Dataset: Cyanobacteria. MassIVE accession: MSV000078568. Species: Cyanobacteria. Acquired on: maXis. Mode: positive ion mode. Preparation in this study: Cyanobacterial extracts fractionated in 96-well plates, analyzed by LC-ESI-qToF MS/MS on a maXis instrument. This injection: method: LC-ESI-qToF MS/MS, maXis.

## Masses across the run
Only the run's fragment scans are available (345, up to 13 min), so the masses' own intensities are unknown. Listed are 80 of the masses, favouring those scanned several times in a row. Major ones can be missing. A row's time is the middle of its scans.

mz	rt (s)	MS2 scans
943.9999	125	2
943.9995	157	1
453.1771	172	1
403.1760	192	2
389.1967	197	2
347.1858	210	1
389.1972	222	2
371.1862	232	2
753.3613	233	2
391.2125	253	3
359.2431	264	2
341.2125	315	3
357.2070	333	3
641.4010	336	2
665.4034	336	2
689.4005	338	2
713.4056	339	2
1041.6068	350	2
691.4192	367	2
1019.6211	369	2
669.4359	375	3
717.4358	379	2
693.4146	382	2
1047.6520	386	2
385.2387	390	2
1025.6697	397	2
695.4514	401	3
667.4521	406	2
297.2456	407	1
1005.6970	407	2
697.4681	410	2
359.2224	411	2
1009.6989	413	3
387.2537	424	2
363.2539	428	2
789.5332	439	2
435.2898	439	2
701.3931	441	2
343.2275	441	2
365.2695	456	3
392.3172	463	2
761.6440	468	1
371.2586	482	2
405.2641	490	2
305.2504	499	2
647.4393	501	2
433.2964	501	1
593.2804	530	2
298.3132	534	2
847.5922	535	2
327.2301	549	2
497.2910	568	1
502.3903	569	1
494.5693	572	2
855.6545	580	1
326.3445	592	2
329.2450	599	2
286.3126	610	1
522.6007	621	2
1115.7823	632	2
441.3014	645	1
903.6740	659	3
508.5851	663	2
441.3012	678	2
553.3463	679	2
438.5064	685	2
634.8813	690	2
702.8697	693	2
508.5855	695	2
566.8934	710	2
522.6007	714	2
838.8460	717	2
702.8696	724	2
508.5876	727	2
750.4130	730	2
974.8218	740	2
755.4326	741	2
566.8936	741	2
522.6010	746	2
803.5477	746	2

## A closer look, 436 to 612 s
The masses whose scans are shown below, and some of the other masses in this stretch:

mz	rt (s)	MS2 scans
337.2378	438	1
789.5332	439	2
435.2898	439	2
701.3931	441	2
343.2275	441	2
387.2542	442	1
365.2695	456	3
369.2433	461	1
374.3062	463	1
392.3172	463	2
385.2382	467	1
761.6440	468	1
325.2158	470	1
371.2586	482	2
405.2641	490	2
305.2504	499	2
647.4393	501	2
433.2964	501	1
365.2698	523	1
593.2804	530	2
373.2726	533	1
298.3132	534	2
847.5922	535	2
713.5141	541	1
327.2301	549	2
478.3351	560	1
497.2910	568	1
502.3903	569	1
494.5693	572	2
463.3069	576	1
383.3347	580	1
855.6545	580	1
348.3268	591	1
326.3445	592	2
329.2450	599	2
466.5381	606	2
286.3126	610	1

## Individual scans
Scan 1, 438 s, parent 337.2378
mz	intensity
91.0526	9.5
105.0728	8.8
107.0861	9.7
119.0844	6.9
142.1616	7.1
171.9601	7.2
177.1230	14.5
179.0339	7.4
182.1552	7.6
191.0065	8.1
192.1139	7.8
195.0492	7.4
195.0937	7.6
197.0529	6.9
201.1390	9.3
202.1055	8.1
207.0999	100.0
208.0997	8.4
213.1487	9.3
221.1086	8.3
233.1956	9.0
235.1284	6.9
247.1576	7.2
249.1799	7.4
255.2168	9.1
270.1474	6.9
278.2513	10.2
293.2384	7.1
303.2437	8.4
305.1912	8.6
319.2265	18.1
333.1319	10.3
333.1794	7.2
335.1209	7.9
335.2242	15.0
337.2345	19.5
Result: Ion formula C20H33O4+; adduct and structure open.
Annotated peaks: 337.2345 precursor; 319.2265 C20H31O3+ loss of H2O; 213.1487 C12H21O3+ loss of C8H12O; 207.0999 C12H15O3+ loss of C8H18O; 119.0844 C9H11+; 107.0861 C8H11+; 91.0526 C7H7+

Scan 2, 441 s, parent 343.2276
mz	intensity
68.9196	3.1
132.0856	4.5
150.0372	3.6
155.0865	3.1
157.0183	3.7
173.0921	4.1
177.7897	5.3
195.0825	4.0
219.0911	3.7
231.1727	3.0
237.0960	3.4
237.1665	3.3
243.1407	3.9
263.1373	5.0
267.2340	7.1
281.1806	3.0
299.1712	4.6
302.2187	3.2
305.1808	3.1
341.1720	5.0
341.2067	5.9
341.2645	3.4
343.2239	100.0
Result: Best ion formula, uncertain: C22H31O3+. A better scan would help confirm this.

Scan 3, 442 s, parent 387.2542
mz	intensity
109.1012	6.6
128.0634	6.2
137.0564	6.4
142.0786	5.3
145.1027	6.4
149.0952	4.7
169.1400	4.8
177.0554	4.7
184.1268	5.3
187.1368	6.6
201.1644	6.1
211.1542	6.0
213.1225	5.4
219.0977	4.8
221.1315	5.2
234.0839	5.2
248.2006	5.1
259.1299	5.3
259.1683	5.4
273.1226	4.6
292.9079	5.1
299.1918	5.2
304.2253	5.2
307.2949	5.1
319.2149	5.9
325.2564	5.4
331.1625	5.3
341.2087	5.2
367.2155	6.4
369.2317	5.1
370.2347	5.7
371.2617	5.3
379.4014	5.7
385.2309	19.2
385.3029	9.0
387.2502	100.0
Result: Best ion formula, uncertain: C22H36NaO4+. This ion alone may not settle the call.

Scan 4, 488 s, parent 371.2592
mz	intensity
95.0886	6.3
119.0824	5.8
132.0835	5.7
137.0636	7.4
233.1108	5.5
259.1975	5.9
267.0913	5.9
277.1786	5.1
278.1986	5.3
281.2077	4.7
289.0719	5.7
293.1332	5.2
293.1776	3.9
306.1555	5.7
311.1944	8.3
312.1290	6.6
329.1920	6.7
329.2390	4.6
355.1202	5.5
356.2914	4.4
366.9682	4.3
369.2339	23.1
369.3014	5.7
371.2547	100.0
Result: Best ion formula, uncertain: C24H35O3+. A better scan would help confirm this.

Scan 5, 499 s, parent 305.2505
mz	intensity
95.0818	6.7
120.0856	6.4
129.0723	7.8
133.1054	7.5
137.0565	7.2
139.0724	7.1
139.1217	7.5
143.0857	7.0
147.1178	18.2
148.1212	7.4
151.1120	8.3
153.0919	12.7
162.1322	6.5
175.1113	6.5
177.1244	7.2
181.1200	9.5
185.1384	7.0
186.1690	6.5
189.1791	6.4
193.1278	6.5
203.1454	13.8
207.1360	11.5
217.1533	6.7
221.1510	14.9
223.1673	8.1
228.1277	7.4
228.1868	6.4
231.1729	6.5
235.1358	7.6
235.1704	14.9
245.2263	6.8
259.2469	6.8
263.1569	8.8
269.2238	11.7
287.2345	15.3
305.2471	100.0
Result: Best ion formula, uncertain: C20H33O2+.

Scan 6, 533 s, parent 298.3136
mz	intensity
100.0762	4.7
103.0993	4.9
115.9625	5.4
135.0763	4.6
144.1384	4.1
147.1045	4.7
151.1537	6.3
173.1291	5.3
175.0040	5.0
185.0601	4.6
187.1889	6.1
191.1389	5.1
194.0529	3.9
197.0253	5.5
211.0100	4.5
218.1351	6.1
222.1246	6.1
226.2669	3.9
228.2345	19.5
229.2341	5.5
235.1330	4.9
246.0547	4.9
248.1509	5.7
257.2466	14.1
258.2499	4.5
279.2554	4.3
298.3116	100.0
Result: Best ion formula, uncertain: C19H40NO+. A better scan would help confirm this.

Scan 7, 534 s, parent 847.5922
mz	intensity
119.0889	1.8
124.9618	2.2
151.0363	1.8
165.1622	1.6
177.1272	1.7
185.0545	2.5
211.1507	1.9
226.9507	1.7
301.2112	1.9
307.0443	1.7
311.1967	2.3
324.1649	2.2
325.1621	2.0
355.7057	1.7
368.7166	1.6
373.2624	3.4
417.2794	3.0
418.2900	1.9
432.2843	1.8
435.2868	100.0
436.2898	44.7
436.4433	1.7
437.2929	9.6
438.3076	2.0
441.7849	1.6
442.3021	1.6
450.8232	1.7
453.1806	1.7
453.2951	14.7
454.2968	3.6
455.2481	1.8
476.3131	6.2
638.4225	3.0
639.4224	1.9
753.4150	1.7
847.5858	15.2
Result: Ion formula C54H80NaO6+; adduct and structure open.

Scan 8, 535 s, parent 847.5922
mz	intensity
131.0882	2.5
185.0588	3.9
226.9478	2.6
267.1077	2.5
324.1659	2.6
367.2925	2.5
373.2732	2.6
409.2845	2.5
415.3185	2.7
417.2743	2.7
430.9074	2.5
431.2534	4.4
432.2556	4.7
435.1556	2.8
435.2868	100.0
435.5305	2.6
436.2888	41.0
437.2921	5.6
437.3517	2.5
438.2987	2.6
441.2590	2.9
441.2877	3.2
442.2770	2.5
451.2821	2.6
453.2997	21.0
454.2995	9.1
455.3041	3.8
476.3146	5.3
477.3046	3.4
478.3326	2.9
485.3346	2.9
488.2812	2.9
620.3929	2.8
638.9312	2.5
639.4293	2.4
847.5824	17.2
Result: Ion formula C54H80NaO6+; adduct and structure open.

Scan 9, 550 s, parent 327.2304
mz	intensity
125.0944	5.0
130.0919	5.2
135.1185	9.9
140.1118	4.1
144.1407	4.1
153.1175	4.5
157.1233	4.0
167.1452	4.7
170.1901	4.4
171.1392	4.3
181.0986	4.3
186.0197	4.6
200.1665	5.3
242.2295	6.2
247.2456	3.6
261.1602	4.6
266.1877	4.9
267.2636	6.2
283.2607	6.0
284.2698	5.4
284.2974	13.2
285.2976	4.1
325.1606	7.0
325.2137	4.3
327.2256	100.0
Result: Ion formula C20H32NaO2+; adduct and structure open. This ion alone may not settle the call.

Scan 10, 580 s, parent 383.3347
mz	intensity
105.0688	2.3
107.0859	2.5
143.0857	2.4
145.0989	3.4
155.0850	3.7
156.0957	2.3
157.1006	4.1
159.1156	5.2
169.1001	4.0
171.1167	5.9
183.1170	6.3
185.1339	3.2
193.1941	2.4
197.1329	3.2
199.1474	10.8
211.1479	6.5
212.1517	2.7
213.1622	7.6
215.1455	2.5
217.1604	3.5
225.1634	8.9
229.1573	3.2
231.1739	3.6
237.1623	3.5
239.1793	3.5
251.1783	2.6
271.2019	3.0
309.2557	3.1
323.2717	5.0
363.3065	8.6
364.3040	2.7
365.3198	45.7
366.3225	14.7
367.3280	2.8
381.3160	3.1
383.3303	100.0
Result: Best ion formula, uncertain: C27H43O+.
Possible structures for C27H42O [M+H]+ (probability): 7-dehydrodesmosterol, CC(C)=CCCC(C)C1CCC2C3=CC=C4CC(O)CCC4(C)C3CCC21C (25%); CC(C)CCCC(C)C1CC=C2C3=C(CCC21C)C1(C)CCC(O)CC1=CC3 (11%); CC(C)CCCC(C)C1CCC2C3=CC=C4CC(O)C=CC4(C)C3CCC21C (9%); C=C(C)CCCC(C)C1CCC2C3=CC=C4CCCC(O)C4(C)C3CCC21C (9%); something else (46%)
Annotated peaks: 383.3303 precursor; 365.3198 C27H41+ loss of H2O; 323.2717 C24H35+ loss of C3H8O; 309.2557 C23H33+ loss of C4H10O; 239.1793 C18H23+ loss of C9H20O; 231.1739 C16H23O+ loss of C11H20; 229.1573 C16H21O+ loss of C11H22; 225.1634 C17H21+ loss of C10H22O; 217.1604 C15H21O+ loss of C12H22; 215.1455 C15H19O+ loss of C12H24; 213.1622 C16H21+ loss of C11H22O; 211.1479 C16H19+ loss of C11H24O; 199.1474 C15H19+ loss of C12H24O; 197.1329 C15H17+ loss of C12H26O; 193.1941 C14H25+ loss of C13H18O; 185.1339 C14H17+ loss of C13H26O; 183.1170 C14H15+; 171.1167 C13H15+; 169.1001 C13H13+; 159.1156 C12H15+; 157.1006 C12H13+; 155.0850 C12H11+; 143.0857 C11H11+; 107.0859 C8H11+; 105.0688 C8H9+

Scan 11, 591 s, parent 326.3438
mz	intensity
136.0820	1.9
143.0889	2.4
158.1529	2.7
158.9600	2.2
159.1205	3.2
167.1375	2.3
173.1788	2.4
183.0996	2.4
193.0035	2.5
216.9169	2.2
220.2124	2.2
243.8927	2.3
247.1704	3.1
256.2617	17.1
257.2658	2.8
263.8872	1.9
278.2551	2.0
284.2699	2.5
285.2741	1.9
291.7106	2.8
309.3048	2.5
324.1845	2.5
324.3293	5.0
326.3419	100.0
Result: Best ion formula, uncertain: C21H44NO+. A better scan would help confirm this.

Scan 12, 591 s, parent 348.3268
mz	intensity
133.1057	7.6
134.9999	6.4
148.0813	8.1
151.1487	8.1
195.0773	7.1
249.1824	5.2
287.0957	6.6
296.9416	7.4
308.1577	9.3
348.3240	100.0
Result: Ion formula C21H43NNaO+; adduct and structure open. This ion alone may not settle the call.

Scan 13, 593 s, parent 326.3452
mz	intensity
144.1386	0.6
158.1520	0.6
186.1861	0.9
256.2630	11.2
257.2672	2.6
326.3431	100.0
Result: Likely formula C21H43NO ([M+H]+, ion C21H44NO+). Likely class: Fatty Acyls.
Possible structures for C21H43NO [M+H]+ (probability): amylamine-C16:0, CCCCCCCCCCCCCCCC(=O)NCCCCC (16%); N-(3-methylbutyl)hexadecanamide, CCCCCCCCCCCCCCCC(=O)NCCC(C)C (10%); CCCCCCCCCCCCCCCC(=O)NCC(C)CC (in silico) (6%); something else (68%)
Annotated peaks: 326.3431 precursor; 256.2630 C16H34NO+ loss of C5H10; 186.1861 C11H24NO+ loss of C10H20; 158.1520 C9H20NO+ loss of C12H24; 144.1386 C8H18NO+ loss of C13H26

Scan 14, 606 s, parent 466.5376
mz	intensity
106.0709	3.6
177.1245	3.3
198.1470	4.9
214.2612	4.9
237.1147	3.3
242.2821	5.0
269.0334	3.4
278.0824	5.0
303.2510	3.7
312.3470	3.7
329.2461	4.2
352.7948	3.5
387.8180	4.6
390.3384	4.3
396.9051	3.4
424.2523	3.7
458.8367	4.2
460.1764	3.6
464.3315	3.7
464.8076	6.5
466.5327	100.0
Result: Best ion formula, uncertain: C32H68N+. A better scan would help confirm this.

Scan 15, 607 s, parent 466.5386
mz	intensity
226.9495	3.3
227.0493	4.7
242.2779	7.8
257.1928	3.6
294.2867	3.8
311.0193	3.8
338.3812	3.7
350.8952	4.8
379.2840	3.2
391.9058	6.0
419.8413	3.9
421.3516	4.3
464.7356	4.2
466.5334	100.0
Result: Best ion formula, uncertain: C32H68N+. A better scan would help confirm this.

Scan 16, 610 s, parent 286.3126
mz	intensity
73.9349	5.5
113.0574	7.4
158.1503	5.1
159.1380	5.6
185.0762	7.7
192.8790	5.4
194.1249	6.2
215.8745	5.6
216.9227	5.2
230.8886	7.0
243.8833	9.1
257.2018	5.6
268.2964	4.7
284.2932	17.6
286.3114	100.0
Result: Ion formula C18H40NO+; adduct and structure open. A better scan would help confirm this.

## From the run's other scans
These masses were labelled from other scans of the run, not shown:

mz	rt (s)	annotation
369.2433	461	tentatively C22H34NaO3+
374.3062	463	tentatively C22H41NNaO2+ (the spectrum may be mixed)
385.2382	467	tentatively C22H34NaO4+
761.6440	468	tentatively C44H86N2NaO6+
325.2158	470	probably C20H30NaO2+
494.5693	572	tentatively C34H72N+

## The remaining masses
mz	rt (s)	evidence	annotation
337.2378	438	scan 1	C20H33O4+
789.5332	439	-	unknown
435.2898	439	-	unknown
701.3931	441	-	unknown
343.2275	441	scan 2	tentatively C22H31O3+
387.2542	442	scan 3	tentatively C22H36NaO4+
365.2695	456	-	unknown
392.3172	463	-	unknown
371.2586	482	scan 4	tentatively C24H35O3+
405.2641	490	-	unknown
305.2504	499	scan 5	tentatively C20H33O2+
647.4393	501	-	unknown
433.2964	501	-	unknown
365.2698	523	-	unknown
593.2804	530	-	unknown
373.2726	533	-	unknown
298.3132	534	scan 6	tentatively C19H40NO+
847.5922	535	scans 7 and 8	C54H80NaO6+
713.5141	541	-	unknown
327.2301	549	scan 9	probably C20H32NaO2+
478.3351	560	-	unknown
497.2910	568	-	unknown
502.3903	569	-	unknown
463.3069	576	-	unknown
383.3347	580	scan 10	tentatively C27H43O+
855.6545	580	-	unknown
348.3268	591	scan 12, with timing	probably [M+Na]+ of the molecule that gives 326.3445 (C21H43NO)
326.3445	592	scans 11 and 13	probably C21H43NO [M+H]+
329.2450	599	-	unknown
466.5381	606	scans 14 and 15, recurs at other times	tentatively C32H68N+ (perhaps background, or a peak's tail)
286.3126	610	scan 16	probably C18H40NO+

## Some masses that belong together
- At 592 s, 2 masses probably come from one molecule, C21H43NO: 326.3445 [M+H]+ and 348.3268 [M+Na]+.